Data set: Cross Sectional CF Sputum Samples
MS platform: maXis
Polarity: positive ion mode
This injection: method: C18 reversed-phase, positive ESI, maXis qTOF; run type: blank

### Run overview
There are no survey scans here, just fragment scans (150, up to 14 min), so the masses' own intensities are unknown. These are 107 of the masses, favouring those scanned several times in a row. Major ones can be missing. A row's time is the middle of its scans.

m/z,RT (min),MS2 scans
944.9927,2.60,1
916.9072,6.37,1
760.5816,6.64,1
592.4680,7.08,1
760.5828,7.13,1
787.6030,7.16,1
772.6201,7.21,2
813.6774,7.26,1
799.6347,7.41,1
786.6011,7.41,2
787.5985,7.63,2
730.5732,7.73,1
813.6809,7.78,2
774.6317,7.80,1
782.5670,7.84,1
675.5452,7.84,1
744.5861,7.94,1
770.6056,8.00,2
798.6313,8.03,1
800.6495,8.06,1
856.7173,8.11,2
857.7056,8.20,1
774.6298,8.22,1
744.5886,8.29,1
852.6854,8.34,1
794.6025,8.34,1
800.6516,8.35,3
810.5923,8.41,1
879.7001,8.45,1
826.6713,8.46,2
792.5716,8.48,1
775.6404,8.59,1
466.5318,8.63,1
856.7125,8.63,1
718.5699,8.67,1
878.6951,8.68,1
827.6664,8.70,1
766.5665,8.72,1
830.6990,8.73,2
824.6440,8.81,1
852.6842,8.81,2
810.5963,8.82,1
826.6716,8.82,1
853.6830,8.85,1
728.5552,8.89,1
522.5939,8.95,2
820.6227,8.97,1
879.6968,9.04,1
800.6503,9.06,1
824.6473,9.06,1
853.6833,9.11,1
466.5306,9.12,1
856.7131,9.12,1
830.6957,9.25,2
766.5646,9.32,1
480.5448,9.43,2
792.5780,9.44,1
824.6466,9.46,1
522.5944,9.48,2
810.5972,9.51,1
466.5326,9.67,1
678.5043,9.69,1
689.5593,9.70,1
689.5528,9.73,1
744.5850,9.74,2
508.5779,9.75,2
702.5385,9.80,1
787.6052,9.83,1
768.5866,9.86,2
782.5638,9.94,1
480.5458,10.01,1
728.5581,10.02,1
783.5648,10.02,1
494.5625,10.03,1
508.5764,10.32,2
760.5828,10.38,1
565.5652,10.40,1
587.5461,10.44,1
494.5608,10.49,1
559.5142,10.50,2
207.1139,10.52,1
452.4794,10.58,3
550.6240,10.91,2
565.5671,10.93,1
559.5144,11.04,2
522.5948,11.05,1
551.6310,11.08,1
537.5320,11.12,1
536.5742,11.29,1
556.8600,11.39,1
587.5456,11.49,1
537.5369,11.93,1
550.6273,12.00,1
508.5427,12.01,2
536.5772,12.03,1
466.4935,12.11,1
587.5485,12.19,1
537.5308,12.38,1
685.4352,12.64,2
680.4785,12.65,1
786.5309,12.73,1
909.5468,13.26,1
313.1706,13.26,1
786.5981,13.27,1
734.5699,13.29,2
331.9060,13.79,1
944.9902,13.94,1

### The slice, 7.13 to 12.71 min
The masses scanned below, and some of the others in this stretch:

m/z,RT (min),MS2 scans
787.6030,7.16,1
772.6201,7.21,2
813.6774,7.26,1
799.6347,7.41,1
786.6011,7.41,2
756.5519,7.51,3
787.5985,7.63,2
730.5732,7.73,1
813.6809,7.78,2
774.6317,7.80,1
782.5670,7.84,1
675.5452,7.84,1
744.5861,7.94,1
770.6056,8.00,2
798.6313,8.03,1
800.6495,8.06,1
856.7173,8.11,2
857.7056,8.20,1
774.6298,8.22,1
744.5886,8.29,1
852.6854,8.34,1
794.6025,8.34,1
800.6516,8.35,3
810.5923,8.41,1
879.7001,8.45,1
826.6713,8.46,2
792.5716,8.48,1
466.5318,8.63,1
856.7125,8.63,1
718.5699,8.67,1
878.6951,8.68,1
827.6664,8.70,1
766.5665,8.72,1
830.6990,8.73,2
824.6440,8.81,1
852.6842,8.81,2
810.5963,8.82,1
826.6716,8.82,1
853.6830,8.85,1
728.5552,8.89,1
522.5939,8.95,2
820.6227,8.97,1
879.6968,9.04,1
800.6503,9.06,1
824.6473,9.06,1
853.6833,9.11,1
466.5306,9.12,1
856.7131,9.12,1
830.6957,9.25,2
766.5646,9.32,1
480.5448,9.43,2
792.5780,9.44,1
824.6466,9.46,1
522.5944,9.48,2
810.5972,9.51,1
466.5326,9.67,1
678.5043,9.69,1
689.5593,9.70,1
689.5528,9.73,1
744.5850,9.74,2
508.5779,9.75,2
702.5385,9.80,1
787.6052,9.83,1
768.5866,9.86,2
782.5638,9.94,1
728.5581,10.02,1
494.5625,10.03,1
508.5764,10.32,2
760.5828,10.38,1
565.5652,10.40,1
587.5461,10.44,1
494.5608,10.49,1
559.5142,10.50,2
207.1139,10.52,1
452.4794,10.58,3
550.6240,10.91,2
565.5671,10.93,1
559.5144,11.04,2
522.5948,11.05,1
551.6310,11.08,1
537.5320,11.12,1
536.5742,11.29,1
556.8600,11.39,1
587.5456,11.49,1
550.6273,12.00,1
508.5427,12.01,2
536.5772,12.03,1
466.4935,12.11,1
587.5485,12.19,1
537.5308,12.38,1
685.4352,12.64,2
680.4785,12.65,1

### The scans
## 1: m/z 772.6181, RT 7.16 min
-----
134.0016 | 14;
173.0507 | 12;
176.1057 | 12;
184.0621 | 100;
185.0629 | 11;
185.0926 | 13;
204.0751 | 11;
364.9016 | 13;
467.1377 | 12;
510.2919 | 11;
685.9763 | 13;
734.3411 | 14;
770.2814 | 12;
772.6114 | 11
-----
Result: Ion formula probably C44H87NO7P+. A better scan would help confirm this.

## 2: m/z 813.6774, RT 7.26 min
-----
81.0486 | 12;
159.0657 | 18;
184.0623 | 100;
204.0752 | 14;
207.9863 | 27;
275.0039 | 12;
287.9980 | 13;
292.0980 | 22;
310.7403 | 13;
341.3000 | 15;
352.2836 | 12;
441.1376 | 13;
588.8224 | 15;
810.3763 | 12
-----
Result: Ion formula probably C47H94N2O6P+. A better scan would help confirm this.

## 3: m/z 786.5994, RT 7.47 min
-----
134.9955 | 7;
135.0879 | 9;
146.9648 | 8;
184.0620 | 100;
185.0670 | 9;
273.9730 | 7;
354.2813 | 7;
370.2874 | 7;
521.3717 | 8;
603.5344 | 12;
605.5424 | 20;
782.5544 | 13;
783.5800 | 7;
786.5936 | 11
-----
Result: Ion formula C44H85NO8P+; adduct and structure open. A better scan would help confirm this.

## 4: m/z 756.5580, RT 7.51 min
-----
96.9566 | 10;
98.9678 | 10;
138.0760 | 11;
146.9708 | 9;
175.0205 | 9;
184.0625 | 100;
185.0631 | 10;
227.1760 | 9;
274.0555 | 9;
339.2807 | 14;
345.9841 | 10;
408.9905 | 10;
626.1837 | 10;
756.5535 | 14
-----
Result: Ion formula probably C42H79NO8P+. A better scan would help confirm this. Much of the strong signal is not assigned to this ion.

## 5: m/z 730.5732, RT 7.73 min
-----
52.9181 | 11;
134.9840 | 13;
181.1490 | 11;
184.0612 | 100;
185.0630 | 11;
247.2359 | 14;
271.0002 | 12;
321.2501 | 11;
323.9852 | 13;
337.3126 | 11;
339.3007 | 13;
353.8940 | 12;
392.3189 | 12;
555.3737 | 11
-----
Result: Ion formula probably C41H81NO7P+. A better scan would help confirm this.

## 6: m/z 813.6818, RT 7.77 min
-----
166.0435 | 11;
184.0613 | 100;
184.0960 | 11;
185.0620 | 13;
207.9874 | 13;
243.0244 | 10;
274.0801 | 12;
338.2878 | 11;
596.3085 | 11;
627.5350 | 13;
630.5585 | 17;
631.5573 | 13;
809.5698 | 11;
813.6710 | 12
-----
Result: Ion formula probably C47H94N2O6P+. A better scan would help confirm this.

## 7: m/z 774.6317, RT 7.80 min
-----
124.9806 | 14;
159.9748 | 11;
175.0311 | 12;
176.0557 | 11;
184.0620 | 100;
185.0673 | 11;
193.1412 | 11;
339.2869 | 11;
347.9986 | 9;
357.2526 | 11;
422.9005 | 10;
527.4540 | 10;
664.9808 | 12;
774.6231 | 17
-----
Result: Ion formula probably C44H89NO7P+. A better scan would help confirm this.

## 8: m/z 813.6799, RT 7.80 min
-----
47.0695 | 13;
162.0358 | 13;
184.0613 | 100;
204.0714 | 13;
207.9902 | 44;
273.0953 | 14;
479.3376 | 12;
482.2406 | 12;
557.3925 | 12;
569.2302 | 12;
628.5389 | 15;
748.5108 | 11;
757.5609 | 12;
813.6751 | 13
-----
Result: Ion formula probably C47H94N2O6P+. A better scan would help confirm this.

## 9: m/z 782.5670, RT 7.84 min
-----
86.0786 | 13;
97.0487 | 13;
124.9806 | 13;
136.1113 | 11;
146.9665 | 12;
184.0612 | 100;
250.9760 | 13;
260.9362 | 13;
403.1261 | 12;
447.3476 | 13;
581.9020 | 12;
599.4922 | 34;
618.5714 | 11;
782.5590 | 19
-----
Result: Ion formula probably C44H81NO8P+. A better scan would help confirm this. Estimated probability 0.77.
Peaks:
  447.3476 = C28H47O4+

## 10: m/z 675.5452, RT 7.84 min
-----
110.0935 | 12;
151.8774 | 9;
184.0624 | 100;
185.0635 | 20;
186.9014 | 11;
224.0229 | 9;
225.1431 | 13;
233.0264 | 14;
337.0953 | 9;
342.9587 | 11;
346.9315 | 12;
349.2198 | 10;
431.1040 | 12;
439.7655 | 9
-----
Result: Ion formula C37H76N2O6P+; adduct and structure open. A better scan would help confirm this.

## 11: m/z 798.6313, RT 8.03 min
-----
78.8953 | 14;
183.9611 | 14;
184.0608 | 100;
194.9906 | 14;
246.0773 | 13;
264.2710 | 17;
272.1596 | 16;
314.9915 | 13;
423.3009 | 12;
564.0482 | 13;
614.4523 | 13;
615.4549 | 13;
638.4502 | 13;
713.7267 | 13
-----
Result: Ion formula probably C46H89NO7P+. A better scan would help confirm this.

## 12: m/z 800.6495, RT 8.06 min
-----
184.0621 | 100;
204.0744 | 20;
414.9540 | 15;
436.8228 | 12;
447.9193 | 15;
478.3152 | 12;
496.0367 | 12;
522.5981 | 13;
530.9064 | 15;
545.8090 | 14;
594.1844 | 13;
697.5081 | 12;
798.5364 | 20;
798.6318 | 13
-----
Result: Ion formula probably C46H91NO7P+. A better scan would help confirm this. Much of the strong signal is not assigned to this ion.

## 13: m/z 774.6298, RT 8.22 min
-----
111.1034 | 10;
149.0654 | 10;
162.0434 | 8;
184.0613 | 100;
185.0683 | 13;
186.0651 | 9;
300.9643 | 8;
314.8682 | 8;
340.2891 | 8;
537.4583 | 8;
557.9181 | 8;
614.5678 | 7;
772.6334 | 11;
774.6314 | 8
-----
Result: Tentatively the lipid PC O-36:1 (C44H88NO7P, [M+H]+). A better scan would help confirm this. Estimated probability 0.57.
Peaks:
  185.0683 = C8H11NO4+•
  774.6314 = precursor

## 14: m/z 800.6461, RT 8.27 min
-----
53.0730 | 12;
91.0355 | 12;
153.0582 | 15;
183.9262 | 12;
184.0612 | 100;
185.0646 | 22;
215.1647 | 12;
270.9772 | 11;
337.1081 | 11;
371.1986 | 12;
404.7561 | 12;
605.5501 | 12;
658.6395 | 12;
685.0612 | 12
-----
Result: Ion formula probably C46H91NO7P+. A better scan would help confirm this.

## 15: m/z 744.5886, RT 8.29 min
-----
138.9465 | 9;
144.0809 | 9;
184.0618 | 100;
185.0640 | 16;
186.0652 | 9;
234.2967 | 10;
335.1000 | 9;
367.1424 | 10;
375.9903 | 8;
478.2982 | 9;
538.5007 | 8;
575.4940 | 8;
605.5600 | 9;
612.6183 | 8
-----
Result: No confident match or formula.

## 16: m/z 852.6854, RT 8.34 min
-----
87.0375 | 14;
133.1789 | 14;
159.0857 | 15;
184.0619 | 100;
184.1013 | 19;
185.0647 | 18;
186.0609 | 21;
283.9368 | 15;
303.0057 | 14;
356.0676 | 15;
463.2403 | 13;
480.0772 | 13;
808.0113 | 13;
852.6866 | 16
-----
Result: Ion formula probably C50H95NO7P+. A better scan would help confirm this.

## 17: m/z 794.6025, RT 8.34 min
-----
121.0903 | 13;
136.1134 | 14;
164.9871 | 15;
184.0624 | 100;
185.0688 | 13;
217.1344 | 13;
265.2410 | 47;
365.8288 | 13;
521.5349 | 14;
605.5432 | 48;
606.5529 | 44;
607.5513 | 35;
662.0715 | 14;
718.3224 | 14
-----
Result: Ion formula probably C46H85NO7P+. A better scan would help confirm this. Much of the strong signal is not assigned to this ion.

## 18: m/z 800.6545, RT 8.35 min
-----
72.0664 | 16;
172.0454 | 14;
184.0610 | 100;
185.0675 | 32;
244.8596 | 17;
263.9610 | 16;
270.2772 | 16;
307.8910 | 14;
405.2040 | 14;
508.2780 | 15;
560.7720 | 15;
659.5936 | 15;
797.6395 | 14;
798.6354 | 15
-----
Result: Ion formula probably C46H91NO7P+. A better scan would help confirm this.

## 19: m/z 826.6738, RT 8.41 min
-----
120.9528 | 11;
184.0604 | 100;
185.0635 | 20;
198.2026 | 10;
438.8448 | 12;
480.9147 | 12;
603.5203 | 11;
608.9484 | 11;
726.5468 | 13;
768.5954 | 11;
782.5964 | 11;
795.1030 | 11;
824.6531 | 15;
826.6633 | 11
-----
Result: Ion formula probably C48H93NO7P+. A better scan would help confirm this. Estimated probability 0.61.
Peaks:
  726.5468 = C41H77NO7P+
  768.5954 = C44H83NO7P+
  826.6633 = precursor

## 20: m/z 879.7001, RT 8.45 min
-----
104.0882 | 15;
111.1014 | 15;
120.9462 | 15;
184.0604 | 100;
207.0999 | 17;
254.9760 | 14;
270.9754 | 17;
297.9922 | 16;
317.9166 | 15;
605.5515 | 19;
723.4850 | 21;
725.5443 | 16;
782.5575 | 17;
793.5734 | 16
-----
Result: Ion formula probably C52H97NO7P+. What was isolated is the M+1 isotope of that ion.

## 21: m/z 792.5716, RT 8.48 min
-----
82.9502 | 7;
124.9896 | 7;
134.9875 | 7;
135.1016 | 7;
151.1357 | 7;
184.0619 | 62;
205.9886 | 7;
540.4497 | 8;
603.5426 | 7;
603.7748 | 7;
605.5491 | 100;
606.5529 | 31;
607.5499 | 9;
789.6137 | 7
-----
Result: Ion formula probably C42H83NO10P+.
Peaks:
  135.1016 = C6H15O3+
  605.5491 = C39H73O4+

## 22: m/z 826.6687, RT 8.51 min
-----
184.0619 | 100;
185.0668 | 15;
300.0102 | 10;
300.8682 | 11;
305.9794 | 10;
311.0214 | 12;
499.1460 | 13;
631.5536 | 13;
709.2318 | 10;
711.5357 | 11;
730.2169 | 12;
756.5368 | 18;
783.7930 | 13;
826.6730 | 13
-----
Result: Ion formula probably C48H93NO7P+. A better scan would help confirm this.

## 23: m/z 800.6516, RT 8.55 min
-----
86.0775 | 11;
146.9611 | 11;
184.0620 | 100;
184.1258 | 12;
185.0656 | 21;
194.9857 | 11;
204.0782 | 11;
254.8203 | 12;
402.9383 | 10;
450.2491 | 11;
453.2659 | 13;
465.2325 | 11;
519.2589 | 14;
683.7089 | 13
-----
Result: Ion formula probably C46H91NO7P+. A better scan would help confirm this.

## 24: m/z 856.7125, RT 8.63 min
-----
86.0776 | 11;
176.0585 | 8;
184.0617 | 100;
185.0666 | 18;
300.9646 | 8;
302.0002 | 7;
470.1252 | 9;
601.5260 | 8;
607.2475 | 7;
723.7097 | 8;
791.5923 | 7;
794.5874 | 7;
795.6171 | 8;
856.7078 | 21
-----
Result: Tentatively the lipid PC O-42:2 (C50H98NO7P, [M+H]+). A better scan would help confirm this. Estimated probability 0.67.

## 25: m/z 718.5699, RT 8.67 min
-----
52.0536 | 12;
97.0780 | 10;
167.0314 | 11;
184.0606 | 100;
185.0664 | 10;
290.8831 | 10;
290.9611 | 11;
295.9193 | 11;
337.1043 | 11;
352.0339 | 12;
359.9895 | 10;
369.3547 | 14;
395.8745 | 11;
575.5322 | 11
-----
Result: Ion formula probably C40H81NO7P+. A better scan would help confirm this.

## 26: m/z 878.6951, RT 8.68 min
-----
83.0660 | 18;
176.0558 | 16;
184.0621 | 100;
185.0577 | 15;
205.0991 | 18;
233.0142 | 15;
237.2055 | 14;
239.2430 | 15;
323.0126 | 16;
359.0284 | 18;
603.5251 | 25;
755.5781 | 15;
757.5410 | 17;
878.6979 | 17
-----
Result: Elutes with scan 24, and together they fit one molecule, C50H98NO7P, as [M+H]+ there and [M+Na]+ here. Without that clue: Ion formula probably C52H97NO7P+. A better scan would help confirm this.

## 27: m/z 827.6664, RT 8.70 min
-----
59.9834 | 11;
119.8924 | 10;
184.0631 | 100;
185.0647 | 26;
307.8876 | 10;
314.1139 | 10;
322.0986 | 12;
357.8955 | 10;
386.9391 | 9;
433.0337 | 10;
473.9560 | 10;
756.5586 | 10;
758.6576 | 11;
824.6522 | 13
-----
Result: Ion formula probably C47H92N2O7P+.
Peaks:
  314.1139 = C14H21NO5P+

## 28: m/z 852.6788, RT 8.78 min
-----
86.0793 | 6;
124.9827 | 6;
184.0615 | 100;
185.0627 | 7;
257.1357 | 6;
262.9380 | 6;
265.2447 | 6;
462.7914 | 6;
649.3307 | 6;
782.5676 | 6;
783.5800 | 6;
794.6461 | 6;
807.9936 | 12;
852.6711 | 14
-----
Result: Tentatively the lipid PC O-42:4 (C50H94NO7P, [M+H]+). A better scan would help confirm this. Estimated probability 0.69.
Peaks:
  794.6461 = C47H89NO6P+

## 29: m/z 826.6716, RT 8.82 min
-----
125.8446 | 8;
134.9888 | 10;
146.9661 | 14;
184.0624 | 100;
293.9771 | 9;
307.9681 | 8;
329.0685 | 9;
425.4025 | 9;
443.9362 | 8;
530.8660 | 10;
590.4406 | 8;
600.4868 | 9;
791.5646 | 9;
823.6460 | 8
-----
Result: Ion formula probably C48H93NO7P+. A better scan would help confirm this. Much of the strong signal is not assigned to this ion.

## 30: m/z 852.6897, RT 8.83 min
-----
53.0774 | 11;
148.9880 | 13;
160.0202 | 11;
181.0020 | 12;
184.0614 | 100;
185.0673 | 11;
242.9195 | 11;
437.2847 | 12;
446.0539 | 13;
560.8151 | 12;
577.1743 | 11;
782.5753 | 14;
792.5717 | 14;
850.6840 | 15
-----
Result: Ion formula probably C50H95NO7P+. A better scan would help confirm this.

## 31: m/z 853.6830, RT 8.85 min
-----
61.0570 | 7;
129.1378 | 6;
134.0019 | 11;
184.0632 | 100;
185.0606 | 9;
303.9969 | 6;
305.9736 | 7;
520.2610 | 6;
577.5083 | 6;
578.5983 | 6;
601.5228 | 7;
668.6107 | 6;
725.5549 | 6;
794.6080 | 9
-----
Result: Ion formula probably C50H95NO7P+. What was isolated is the M+1 isotope of that ion.

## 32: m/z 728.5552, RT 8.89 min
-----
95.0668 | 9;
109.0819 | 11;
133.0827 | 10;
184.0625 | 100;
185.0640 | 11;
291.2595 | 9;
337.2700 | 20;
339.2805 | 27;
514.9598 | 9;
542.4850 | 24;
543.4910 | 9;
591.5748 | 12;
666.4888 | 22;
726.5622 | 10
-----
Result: Ion formula probably C41H79NO7P+. A better scan would help confirm this. Much of the strong signal is not assigned to this ion.

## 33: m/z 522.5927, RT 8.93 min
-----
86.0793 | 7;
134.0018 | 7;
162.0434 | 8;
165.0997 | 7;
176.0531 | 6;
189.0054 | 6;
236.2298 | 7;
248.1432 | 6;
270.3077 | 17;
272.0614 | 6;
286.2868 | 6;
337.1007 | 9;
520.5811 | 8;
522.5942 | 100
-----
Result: Ion formula probably C36H76N+. A better scan would help confirm this.

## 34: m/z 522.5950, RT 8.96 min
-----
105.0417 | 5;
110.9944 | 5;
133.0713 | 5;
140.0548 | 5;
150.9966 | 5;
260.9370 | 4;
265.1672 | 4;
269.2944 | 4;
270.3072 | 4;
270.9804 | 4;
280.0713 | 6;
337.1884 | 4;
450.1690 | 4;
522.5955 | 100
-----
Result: Ion formula probably C36H76N+. A better scan would help confirm this.

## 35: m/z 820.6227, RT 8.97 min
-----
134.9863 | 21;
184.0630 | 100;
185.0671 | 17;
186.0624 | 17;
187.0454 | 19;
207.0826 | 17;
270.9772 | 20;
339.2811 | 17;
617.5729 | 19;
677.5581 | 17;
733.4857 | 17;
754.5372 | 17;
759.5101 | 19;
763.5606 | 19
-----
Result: Ion formula probably C48H87NO7P+. A better scan would help confirm this.

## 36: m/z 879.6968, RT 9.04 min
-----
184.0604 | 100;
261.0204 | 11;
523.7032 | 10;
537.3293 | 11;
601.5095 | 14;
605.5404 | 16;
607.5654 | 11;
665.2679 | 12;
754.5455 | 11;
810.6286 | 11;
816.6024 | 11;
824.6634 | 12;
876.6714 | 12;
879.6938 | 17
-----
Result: Tentatively the lipid PC O-44:5 (C52H96NO7P, [M+H]+). What was isolated is the M+1 isotope of that ion. Estimated probability 0.54.

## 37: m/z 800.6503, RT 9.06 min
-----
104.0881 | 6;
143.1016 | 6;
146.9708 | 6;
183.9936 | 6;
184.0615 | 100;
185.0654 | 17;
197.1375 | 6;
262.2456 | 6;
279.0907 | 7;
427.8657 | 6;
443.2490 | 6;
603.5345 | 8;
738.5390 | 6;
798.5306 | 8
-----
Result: Tentatively the lipid PC O-38:2 (C46H90NO7P, [M+H]+). A better scan would help confirm this. Estimated probability 0.65.
Peaks:
  603.5345 = C39H71O4+

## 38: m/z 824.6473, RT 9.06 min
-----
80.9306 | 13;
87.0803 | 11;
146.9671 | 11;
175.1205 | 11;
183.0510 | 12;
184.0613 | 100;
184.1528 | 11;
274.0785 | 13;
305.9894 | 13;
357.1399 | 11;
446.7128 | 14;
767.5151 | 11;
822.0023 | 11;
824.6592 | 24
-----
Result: Tentatively the lipid PC O-40:4 (C48H90NO7P, [M+H]+). A better scan would help confirm this. Estimated probability 0.59.
Peaks:
  87.0803 = C5H11O+
  824.6592 = precursor

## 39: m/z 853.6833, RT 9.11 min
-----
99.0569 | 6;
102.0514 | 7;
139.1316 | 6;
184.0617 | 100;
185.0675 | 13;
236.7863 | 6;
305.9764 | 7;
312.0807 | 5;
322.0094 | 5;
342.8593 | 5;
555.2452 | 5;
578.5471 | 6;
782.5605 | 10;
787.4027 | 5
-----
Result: Tentatively the lipid PC O-42:4 (C50H94NO7P, [M+H]+). What was isolated is the M+1 isotope of that ion. Estimated probability 0.62.

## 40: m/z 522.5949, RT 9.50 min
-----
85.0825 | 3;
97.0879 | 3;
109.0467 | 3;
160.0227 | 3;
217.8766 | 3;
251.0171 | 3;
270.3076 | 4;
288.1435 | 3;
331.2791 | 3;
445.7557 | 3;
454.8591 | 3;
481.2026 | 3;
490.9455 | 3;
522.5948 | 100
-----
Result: Ion formula probably C36H76N+. A better scan would help confirm this.

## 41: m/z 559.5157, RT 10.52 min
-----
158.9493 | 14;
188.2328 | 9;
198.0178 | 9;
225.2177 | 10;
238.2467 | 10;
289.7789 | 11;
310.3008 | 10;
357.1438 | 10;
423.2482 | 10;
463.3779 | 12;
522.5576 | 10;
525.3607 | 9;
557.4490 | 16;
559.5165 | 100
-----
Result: Ion formula probably C34H68N2NaO2+. Another ion of the same compound would help confirm this.

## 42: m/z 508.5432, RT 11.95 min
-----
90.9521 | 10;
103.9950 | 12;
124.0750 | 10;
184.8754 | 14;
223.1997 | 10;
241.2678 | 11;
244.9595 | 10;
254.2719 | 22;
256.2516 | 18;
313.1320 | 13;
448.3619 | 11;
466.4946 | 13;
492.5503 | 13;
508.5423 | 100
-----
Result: Ion formula probably C34H70NO+. A better scan would help confirm this.

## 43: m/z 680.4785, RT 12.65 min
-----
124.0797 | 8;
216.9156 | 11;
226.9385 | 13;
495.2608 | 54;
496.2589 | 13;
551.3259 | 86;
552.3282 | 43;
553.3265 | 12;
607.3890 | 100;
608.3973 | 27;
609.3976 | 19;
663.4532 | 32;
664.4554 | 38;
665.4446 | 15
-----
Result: Likely Tris(2,4-di-tert-butylphenyl)phosphate, CC(C)(C)c1ccc(OP(=O)(Oc2ccc(C(C)(C)C)cc2C(C)(C)C)Oc2ccc(C(C)(C)C)cc2C(C)(C)C)c(C(C)(C)C)c1 (C42H63O4P, [M+NH4]+). Estimated probability 0.74.
Peaks:
  496.2589 = C29H39NO4P+
  551.3259 = C34H48O4P+
  607.3890 = C38H56O4P+
  608.3973 = C38H57O4P+•
  609.3976 = C37H56NO4P+•
  663.4532 = C42H64O4P+
Structure candidates for C42H63O4P [M+NH4]+, most likely first:
  Tris(2,4-di-tert-butylphenyl)phosphate, CC(C)(C)c1ccc(OP(=O)(Oc2ccc(C(C)(C)C)cc2C(C)(C)C)Oc2ccc(C(C)(C)C)cc2C(C)(C)C)c(C(C)(C)C)c1 74%
  other 26%

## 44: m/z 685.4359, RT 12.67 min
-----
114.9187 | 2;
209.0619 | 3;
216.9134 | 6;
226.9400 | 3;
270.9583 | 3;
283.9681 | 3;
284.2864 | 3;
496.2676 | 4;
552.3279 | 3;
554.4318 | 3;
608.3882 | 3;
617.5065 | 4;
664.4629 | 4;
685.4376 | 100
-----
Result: Elutes with scan 43, and the two masses fit one molecule, C42H63O4P, as [M+NH4]+ there and [M+Na]+ here. That would make the ion C42H63NaO4P+.

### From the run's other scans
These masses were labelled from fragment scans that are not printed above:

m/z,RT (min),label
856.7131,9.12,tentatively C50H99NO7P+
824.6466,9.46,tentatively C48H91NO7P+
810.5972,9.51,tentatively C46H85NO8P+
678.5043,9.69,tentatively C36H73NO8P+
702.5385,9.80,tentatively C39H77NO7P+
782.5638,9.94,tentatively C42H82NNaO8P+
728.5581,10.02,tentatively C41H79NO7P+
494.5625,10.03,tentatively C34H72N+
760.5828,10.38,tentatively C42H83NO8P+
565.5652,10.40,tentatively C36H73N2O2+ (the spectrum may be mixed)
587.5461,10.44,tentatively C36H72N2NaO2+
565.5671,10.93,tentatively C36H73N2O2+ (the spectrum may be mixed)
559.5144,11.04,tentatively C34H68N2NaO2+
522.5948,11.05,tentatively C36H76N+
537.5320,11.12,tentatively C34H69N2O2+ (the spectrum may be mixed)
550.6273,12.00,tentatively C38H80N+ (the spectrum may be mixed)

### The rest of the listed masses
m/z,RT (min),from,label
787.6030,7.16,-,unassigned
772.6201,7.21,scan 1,tentatively C44H87NO7P+
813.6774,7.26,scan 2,tentatively C47H94N2O6P+
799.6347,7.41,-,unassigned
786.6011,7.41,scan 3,probably C44H85NO8P+
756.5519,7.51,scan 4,tentatively C42H79NO8P+ (the spectrum may be mixed)
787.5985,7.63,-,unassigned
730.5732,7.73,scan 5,tentatively C41H81NO7P+
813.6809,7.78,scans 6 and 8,tentatively C47H94N2O6P+
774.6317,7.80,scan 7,tentatively C44H89NO7P+
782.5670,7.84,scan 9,tentatively C44H81NO8P+
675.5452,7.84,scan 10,probably C37H76N2O6P+
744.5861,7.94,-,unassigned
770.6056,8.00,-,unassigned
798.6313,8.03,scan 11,tentatively C46H89NO7P+
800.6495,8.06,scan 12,tentatively C46H91NO7P+ (the spectrum may be mixed)
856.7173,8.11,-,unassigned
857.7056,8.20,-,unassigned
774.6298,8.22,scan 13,"tentatively PC O-36:1, C44H88NO7P [M+H]+"
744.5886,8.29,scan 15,unassigned
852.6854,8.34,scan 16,tentatively C50H95NO7P+
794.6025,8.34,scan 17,tentatively C46H85NO7P+ (the spectrum may be mixed)
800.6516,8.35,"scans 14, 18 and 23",tentatively C46H91NO7P+
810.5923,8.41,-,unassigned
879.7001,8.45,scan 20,perhaps an isotope peak of C52H97NO7P+
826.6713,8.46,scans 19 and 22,tentatively C48H93NO7P+
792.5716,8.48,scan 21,tentatively C42H83NO10P+
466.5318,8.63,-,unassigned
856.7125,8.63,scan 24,"tentatively PC O-42:2, C50H98NO7P [M+H]+"
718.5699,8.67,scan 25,tentatively C40H81NO7P+
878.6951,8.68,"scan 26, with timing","tentatively C52H97NO7P+, though it may just be [M+Na]+ of the molecule that gives 856.7125 (tentatively PC O-42:2)"
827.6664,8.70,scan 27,tentatively C47H92N2O7P+
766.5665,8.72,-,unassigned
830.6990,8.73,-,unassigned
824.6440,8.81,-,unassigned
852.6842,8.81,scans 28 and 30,"tentatively PC O-42:4, C50H94NO7P [M+H]+"
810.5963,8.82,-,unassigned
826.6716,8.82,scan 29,tentatively C48H93NO7P+ (the spectrum may be mixed)
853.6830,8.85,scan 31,perhaps an isotope peak of C50H95NO7P+
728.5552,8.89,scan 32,tentatively C41H79NO7P+ (the spectrum may be mixed)
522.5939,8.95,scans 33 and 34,tentatively C36H76N+
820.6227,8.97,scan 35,tentatively C48H87NO7P+
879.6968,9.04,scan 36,perhaps an isotope peak of C52H97NO7P+
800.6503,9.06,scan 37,"tentatively PC O-38:2, C46H90NO7P [M+H]+"
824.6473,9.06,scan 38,"tentatively PC O-40:4, C48H90NO7P [M+H]+"
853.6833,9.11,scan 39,perhaps an isotope peak of C50H95NO7P+
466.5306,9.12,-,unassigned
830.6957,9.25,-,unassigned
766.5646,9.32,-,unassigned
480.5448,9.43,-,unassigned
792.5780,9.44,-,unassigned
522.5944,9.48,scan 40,tentatively C36H76N+
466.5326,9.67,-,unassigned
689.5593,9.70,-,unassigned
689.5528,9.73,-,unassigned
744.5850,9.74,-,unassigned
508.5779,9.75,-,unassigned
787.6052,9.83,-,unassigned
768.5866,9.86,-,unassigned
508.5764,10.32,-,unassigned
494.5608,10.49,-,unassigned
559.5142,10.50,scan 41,tentatively C34H68N2NaO2+
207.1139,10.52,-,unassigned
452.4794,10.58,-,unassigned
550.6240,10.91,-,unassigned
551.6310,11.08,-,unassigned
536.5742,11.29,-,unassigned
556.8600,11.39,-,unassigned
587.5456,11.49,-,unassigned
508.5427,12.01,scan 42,tentatively C34H70NO+
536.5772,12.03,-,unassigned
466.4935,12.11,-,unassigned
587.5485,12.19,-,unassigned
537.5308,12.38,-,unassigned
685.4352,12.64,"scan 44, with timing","probably [M+Na]+ of the molecule that gives 680.4785 (likely Tris(2,4-di-tert-butylphenyl)phosphate), usually a lab contaminant"
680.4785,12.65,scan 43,"likely Tris(2,4-di-tert-butylphenyl)phosphate, C42H63O4P [M+NH4]+, usually a lab contaminant"

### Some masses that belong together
- At 12.65 min, 2 masses probably come from one molecule, likely Tris(2,4-di-tert-butylphenyl)phosphate (C42H63O4P), usually a lab contaminant: 680.4785 [M+NH4]+ and 685.4352 [M+Na]+.